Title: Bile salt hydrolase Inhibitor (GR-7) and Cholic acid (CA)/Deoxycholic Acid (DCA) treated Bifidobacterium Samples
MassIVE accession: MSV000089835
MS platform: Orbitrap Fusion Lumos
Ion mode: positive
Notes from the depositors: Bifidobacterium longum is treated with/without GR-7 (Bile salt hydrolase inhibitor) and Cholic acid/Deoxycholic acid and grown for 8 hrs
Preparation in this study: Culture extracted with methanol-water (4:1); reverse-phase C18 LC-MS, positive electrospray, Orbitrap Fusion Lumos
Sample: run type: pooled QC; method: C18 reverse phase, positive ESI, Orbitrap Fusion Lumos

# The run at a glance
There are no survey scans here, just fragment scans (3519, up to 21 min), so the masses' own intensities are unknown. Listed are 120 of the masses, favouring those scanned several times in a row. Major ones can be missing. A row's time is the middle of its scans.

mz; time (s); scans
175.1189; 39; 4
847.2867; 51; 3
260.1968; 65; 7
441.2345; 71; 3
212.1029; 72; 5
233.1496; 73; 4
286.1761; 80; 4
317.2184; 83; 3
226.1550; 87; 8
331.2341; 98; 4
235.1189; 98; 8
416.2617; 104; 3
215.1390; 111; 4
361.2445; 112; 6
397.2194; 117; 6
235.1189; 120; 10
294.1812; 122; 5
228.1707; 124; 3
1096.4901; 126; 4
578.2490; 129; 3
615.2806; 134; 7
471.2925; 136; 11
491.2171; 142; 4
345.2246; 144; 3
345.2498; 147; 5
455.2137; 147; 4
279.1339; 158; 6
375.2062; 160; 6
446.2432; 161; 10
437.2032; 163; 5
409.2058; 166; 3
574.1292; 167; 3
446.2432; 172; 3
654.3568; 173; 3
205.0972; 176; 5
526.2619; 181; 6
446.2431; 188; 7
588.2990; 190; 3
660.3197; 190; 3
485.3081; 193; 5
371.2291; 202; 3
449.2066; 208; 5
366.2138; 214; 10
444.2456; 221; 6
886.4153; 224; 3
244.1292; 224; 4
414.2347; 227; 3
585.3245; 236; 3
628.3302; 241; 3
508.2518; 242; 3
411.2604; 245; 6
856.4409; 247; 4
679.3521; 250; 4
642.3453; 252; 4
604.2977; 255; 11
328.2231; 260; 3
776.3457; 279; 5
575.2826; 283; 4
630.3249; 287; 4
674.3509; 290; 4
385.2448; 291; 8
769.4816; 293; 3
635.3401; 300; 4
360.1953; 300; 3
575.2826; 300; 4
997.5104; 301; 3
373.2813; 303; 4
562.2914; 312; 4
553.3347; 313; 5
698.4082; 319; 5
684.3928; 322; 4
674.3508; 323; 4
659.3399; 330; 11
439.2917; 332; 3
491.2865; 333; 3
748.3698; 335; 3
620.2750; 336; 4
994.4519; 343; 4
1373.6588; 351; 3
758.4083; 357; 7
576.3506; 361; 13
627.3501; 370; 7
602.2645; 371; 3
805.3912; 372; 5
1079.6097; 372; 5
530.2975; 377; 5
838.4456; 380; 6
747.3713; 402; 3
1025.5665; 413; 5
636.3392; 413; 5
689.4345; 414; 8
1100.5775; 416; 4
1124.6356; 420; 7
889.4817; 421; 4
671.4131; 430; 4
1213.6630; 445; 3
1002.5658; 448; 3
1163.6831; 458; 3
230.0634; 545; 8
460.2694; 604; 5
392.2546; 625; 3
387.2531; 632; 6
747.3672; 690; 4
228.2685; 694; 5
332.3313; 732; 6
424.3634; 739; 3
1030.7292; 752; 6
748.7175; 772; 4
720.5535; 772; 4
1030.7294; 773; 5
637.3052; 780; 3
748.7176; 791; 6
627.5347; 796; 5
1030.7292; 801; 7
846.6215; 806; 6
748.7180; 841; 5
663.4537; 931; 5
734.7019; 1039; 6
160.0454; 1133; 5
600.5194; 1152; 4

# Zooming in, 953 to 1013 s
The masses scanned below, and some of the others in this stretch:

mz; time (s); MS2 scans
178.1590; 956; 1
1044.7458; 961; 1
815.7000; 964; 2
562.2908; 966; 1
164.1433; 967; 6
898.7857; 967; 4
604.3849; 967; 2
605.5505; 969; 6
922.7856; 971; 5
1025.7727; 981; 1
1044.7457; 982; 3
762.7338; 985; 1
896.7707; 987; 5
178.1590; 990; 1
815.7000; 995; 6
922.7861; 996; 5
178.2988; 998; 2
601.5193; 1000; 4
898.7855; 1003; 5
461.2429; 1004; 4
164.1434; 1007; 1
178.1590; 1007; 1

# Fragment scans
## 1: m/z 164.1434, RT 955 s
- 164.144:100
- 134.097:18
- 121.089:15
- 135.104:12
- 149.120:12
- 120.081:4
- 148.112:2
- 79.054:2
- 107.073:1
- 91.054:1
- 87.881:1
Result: Likely formula C11H17N ([M+H]+, ion C11H18N+). Likely class: Pyridines and derivatives.
Fragment ions:
164.144 C11H18N+ (precursor)
149.120 C10H15N+•
148.112 C10H14N+ (loss of CH4)
135.104 C9H13N+•
134.097 C9H12N+ (loss of C2H6)
121.089 C8H11N+•
120.081 C8H10N+ (loss of C3H8)
91.054 C7H7+ (loss of C4H11N)
79.054 C6H7+ (loss of C5H11N)

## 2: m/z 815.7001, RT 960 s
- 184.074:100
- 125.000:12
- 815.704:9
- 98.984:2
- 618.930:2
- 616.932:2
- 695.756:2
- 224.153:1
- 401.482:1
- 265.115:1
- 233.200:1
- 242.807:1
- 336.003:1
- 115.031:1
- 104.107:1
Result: Lipid: SM 42:1;O2 (C47H95N2O6P, [M+H]+).
Fragment ions:
815.704 C47H96N2O6P+ (precursor)
184.074 C5H15NO4P+
125.000 C2H6O4P+

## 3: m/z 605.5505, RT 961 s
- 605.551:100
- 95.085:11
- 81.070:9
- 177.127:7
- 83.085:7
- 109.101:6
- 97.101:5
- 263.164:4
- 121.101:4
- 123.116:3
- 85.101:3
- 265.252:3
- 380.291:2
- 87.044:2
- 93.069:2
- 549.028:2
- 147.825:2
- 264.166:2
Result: Best ion formula, uncertain: C39H73O4+. Likely class: Glycerolipids.
Fragment ions:
605.551 C39H73O4+ (precursor)
380.291 C23H40O4+•
265.252 C18H33O+
263.164 C16H23O3+
177.127 C12H17O+
123.116 C9H15+
121.101 C9H13+
109.101 C8H13+
97.101 C7H13+
95.085 C7H11+
93.069 C7H9+
87.044 C4H7O2+
85.101 C6H13+
83.085 C6H11+
81.070 C6H9+

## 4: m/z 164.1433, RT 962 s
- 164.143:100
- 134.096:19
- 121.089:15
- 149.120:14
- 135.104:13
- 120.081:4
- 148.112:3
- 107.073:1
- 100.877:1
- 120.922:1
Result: Likely formula C11H17N ([M+H]+, ion C11H18N+). Likely class: Pyridines and derivatives.
Fragment ions:
164.143 C11H18N+ (precursor)
149.120 C10H15N+•
148.112 C10H14N+ (loss of CH4)
135.104 C9H13N+•
134.096 C9H12N+ (loss of C2H6)
121.089 C8H11N+•
120.081 C8H10N+ (loss of C3H8)

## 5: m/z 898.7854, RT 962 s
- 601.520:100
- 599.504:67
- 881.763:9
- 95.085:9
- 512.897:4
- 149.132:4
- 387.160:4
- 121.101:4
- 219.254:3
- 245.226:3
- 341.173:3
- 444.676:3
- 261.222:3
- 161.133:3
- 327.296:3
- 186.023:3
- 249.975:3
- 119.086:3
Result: Lipid: TG 54:5 (C57H100O6, [M+NH4]+).
Fragment ions:
601.520 C39H69O4+
599.504 C39H67O4+
95.085 C7H11+

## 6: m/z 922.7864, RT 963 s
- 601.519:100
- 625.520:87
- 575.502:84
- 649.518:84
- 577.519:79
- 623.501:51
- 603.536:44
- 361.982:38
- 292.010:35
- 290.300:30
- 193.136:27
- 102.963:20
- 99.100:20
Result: Level 3: TG 56:7 | C59H100O6 | [M+NH4]+.
Fragment ions:
649.518 C43H69O4+
625.520 C41H69O4+
623.501 C41H67O4+
603.536 C39H71O4+
601.519 C39H69O4+
577.519 C37H69O4+
575.502 C37H67O4+

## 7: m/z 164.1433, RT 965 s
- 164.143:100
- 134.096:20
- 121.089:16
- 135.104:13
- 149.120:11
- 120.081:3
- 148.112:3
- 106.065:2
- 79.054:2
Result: Likely formula C11H17N ([M+H]+, ion C11H18N+). Likely class: Pyridines and derivatives.
Fragment ions:
164.143 C11H18N+ (precursor)
149.120 C10H15N+•
148.112 C10H14N+ (loss of CH4)
135.104 C9H13N+•
134.096 C9H12N+ (loss of C2H6)
121.089 C8H11N+•
120.081 C8H10N+ (loss of C3H8)
106.065 C7H8N+ (loss of C4H10)
79.054 C6H7+ (loss of C5H11N)

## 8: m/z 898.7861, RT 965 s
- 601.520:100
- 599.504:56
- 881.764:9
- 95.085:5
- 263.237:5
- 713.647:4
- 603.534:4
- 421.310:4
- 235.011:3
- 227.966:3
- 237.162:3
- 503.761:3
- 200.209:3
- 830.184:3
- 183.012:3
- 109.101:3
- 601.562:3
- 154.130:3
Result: Lipid: TG 54:5 (C57H100O6, [M+NH4]+).
Fragment ions:
603.534 C39H71O4+
601.520 C39H69O4+
599.504 C39H67O4+
263.237 C18H31O+
95.085 C7H11+

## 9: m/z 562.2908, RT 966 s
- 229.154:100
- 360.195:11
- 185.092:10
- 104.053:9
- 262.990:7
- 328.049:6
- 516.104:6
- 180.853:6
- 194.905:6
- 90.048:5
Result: Likely formula C24H43N5O8S ([M+H]+, ion C24H44N5O8S+). This scan alone may not settle the call.
Fragment ions:
360.195 C16H30N3O4S+
229.154 C11H21N2O3+
185.092 C8H13N2O3+
104.053 C4H10NS+

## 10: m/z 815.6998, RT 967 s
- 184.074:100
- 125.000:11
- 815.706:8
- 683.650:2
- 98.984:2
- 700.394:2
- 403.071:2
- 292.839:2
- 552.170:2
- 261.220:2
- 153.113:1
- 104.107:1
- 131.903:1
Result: Fragments are those of a sphingomyelin. Mass fits SM 42:1;O2, C47H95N2O6P, as [M+H]+.
Fragment ions:
815.706 C47H96N2O6P+ (precursor)
184.074 C5H15NO4P+
125.000 C2H6O4P+

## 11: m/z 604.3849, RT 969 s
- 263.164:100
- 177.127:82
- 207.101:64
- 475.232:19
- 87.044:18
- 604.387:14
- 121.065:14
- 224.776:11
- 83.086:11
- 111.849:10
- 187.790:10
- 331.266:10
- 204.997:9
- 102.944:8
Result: Likely Cc1cc(CCC(=O)OCCOCCOCCOC(=O)CCc2cc(C)c(O)c(C(C)(C)C)c2)cc(C(C)(C)C)c1O or a close isomer (C34H50O8, [M+NH4]+). Likely class: Benzene and substituted derivatives.
Fragment ions:
604.387 C34H54NO8+ (precursor)
475.232 C26H35O8+
263.164 C16H23O3+
207.101 C12H15O3+
204.997 C6H5O8+
177.127 C12H17O+
121.065 C8H9O+
87.044 C4H7O2+
83.086 C6H11+
Ranked candidates for C34H50O8 [M+NH4]+:
Cc1cc(CCC(=O)OCCOCCOCCOC(=O)CCc2cc(C)c(O)c(C(C)(C)C)c2)cc(C(C)(C)C)c1O 0.40
something else 0.60

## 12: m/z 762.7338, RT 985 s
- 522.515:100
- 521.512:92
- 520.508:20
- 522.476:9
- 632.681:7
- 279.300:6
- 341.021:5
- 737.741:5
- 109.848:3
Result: Best ion formula, uncertain: C49H96NO4+. This scan alone may not settle the call.

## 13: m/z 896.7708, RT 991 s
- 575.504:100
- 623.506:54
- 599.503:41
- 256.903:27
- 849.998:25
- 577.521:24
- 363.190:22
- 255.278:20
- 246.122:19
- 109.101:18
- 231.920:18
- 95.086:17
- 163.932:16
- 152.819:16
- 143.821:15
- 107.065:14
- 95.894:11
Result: The ion is C57H102NO6+.

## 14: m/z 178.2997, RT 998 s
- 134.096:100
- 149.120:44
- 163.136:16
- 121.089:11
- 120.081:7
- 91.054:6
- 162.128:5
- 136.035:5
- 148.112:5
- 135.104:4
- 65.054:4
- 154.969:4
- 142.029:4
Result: No confident match or formula.

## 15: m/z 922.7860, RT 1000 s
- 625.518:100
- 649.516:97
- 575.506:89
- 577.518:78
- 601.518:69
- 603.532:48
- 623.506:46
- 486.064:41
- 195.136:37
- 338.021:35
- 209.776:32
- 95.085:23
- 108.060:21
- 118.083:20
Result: The ion is C59H104NO6+. Likely class: Glycerolipids.
Fragment ions:
625.518 C41H69O4+
603.532 C39H71O4+
601.518 C39H69O4+
577.518 C37H69O4+
575.506 C40H65NO+•
95.085 C7H11+

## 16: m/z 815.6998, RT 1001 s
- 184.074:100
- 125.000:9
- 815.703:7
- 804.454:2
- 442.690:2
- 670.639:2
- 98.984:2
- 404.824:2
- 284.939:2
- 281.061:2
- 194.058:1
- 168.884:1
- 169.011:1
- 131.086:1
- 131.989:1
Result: [M+H]+ of SM 42:1;O2, C47H95N2O6P (rule-based lipid annotation). Only the total of carbons and double bonds is known.
Fragment ions:
815.703 C47H96N2O6P+ (precursor)
184.074 C5H15NO4P+
125.000 C2H6O4P+

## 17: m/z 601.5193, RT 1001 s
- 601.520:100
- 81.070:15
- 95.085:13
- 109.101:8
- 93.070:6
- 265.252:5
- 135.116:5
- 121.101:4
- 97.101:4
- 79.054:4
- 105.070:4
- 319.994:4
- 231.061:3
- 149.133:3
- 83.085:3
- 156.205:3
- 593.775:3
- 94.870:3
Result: The ion is C39H69O4+. Likely class: Glycerolipids.
Fragment ions:
601.520 C39H69O4+ (precursor)
265.252 C18H33O+
149.133 C11H17+
135.116 C10H15+
121.101 C9H13+
109.101 C8H13+
105.070 C8H9+
97.101 C7H13+
95.085 C7H11+
93.070 C7H9+
83.085 C6H11+
81.070 C6H9+
79.054 C6H7+

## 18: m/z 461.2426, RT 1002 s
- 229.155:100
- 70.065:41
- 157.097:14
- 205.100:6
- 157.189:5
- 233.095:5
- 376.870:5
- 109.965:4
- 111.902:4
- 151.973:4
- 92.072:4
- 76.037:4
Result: Likely formula C20H36N4O6S ([M+H]+, ion C20H37N4O6S+). Likely class: Carboxylic acids and derivatives.
Fragment ions:
229.155 C11H21N2O3+
157.097 C7H13N2O2+
70.065 C4H8N+
Ranked candidates for C20H36N4O6S [M+H]+:
CSCCC(NC(=O)C(N)C(C)O)C(=O)N1CCCC1C(=O)NC(CC(C)C)C(=O)O (in silico) 0.06
CCC(C)C(NC(=O)C1CCCN1C(=O)C(CCSC)NC(=O)C(N)C(C)O)C(=O)O (in silico) 0.05
something else 0.89

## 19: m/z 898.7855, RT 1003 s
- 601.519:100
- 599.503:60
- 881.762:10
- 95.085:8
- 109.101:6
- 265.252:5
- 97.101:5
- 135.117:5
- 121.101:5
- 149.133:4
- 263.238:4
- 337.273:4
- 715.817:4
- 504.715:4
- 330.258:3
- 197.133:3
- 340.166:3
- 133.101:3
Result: Lipid: TG 54:5 (C57H100O6, [M+NH4]+).
Fragment ions:
601.519 C39H69O4+
599.503 C39H67O4+
265.252 C18H33O+
149.133 C11H17+
135.117 C10H15+
121.101 C9H13+
109.101 C8H13+
97.101 C7H13+
95.085 C7H11+

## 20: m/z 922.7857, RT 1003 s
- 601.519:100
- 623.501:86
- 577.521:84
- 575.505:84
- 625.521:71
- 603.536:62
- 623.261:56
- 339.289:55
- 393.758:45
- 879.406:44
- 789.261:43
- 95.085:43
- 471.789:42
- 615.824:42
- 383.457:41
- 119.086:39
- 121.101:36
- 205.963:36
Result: The ion is C59H104NO6+. Likely class: Glycerolipids.
Fragment ions:
603.536 C39H71O4+
601.519 C39H69O4+
577.521 C40H67NO+•
575.505 C40H65NO+•
339.289 C21H39O3+
121.101 C9H13+
119.086 C9H11+
95.085 C7H11+

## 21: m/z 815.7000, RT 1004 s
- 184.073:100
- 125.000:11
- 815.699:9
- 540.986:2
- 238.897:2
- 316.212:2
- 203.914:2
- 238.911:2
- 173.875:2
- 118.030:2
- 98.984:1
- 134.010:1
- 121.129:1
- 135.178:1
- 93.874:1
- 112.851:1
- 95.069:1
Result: [M+H]+ of SM 42:1;O2, C47H95N2O6P (rule-based lipid annotation). Sum composition; the individual chains are not resolved.
Fragment ions:
815.699 C47H96N2O6P+ (precursor)
184.073 C5H15NO4P+
125.000 C2H6O4P+

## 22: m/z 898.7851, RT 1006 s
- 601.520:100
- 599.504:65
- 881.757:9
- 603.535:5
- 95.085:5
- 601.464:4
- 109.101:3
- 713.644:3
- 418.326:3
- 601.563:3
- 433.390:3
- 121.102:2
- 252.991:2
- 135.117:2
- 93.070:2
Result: Level 3: TG 54:5 | C57H100O6 | [M+NH4]+. Only the total of carbons and double bonds is known.
Fragment ions:
881.757 C57H101O6+ (loss of NH3)
603.535 C39H71O4+
601.520 C39H69O4+
599.504 C39H67O4+
95.085 C7H11+

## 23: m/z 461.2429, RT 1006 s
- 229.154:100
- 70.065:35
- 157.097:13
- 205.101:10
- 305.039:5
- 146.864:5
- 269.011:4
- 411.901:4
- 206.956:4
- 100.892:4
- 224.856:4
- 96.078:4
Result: Likely formula C20H36N4O6S ([M+H]+, ion C20H37N4O6S+). Likely class: Carboxylic acids and derivatives.
Fragment ions:
229.154 C11H21N2O3+
157.097 C7H13N2O2+
70.065 C4H8N+
Ranked candidates for C20H36N4O6S [M+H]+:
CSCCC(NC(=O)C(N)C(C)O)C(=O)N1CCCC1C(=O)NC(CC(C)C)C(=O)O (in silico) 0.06
CCC(C)C(NC(=O)C1CCCN1C(=O)C(CCSC)NC(=O)C(N)C(C)O)C(=O)O (in silico) 0.05
something else 0.89

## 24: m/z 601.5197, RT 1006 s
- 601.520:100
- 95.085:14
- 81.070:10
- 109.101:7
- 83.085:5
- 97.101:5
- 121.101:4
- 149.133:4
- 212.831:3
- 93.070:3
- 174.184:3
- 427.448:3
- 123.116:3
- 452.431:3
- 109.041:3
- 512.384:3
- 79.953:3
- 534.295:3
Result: Best ion formula, uncertain: C39H69O4+.
Fragment ions:
601.520 C39H69O4+ (precursor)
149.133 C11H17+
123.116 C9H15+
121.101 C9H13+
109.101 C8H13+
97.101 C7H13+
95.085 C7H11+
93.070 C7H9+
83.085 C6H11+
81.070 C6H9+

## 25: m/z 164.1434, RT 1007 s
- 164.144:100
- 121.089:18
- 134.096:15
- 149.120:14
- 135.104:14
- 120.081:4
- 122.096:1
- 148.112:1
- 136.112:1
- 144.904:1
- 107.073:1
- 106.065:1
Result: Likely formula C11H17N ([M+H]+, ion C11H18N+). Likely class: Pyridines and derivatives.
Fragment ions:
164.144 C11H18N+ (precursor)
149.120 C10H15N+•
148.112 C10H14N+ (loss of CH4)
136.112 C9H14N+ (loss of C2H4)
135.104 C9H13N+•
134.096 C9H12N+ (loss of C2H6)
122.096 C8H12N+ (loss of C3H6)
121.089 C8H11N+•
120.081 C8H10N+ (loss of C3H8)
106.065 C7H8N+ (loss of C4H10)

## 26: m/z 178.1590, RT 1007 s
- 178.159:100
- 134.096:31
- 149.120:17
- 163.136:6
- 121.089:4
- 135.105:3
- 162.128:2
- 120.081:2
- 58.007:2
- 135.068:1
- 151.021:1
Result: Likely formula C12H19N ([M+H]+, ion C12H20N+).
Fragment ions:
178.159 C12H20N+ (precursor)
163.136 C11H17N+•
162.128 C11H16N+ (loss of CH4)
149.120 C10H15N+•
135.105 C9H13N+•
134.096 C9H12N+ (loss of C3H8)
121.089 C8H11N+•
120.081 C8H10N+ (loss of C4H10)

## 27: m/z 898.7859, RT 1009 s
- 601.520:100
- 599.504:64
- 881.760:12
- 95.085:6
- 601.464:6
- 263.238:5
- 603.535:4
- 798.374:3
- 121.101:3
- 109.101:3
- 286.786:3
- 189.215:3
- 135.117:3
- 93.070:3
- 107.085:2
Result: [M+NH4]+ of TG 54:5, C57H100O6 (rule-based lipid annotation). Sum composition; the individual chains are not resolved.
Fragment ions:
881.760 C57H101O6+ (loss of NH3)
603.535 C39H71O4+
601.520 C39H69O4+
599.504 C39H67O4+
263.238 C18H31O+
95.085 C7H11+

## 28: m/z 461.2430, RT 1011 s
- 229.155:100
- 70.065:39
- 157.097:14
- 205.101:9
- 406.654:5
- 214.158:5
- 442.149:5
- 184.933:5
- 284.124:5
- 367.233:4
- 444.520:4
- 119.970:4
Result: Likely formula C20H36N4O6S ([M+H]+, ion C20H37N4O6S+). Likely class: Carboxylic acids and derivatives.
Fragment ions:
284.124 C12H18N3O5+
229.155 C11H21N2O3+
214.158 C15H20N+
157.097 C7H13N2O2+
70.065 C4H8N+
Ranked candidates for C20H36N4O6S [M+H]+:
CSCCC(NC(=O)C(N)C(C)O)C(=O)N1CCCC1C(=O)NC(CC(C)C)C(=O)O (in silico) 0.06
CCC(C)C(NC(=O)C1CCCN1C(=O)C(CCSC)NC(=O)C(N)C(C)O)C(=O)O (in silico) 0.05
something else 0.89

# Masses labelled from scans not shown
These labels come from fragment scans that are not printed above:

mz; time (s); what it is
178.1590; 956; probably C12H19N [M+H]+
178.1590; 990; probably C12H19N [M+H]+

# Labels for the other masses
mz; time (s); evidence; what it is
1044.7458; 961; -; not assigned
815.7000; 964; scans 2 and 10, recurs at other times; SM 42:1;O2, C47H95N2O6P [M+H]+ (perhaps background, or a peak's tail)
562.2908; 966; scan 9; probably C24H43N5O8S [M+H]+
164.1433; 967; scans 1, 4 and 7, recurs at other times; probably C11H17N [M+H]+ (perhaps background, or a peak's tail)
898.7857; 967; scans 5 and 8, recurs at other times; TG 54:5, C57H100O6 [M+NH4]+ (perhaps background, or a peak's tail)
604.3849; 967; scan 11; likely Cc1cc(CCC(=O)OCCOCCOCCOC(=O)CCc2cc(C)c(O)c(C(C)(C)C)c2)cc(C(C)(C)C)c1O or an isomer, C34H50O8 [M+NH4]+, usually a lab contaminant
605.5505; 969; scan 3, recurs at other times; tentatively C39H73O4+ (perhaps background, or a peak's tail)
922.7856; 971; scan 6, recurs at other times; TG 56:7, C59H100O6 [M+NH4]+ (perhaps background, or a peak's tail)
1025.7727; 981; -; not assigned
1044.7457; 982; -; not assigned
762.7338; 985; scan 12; tentatively C49H96NO4+
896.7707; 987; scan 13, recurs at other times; probably C57H102NO6+ (perhaps background, or a peak's tail)
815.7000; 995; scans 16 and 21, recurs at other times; SM 42:1;O2, C47H95N2O6P [M+H]+ (perhaps background, or a peak's tail)
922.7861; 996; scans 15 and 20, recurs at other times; C59H104NO6+ (perhaps background, or a peak's tail)
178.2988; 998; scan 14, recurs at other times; not assigned (perhaps background, or a peak's tail)
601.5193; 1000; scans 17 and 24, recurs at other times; C39H69O4+ (perhaps background, or a peak's tail)
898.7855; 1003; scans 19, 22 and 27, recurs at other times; TG 54:5, C57H100O6 [M+NH4]+ (perhaps background, or a peak's tail)
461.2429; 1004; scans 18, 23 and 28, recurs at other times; probably C20H36N4O6S [M+H]+ (perhaps background, or a peak's tail)
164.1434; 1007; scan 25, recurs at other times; probably C11H17N [M+H]+ (perhaps background, or a peak's tail)
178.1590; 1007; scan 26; probably C12H19N [M+H]+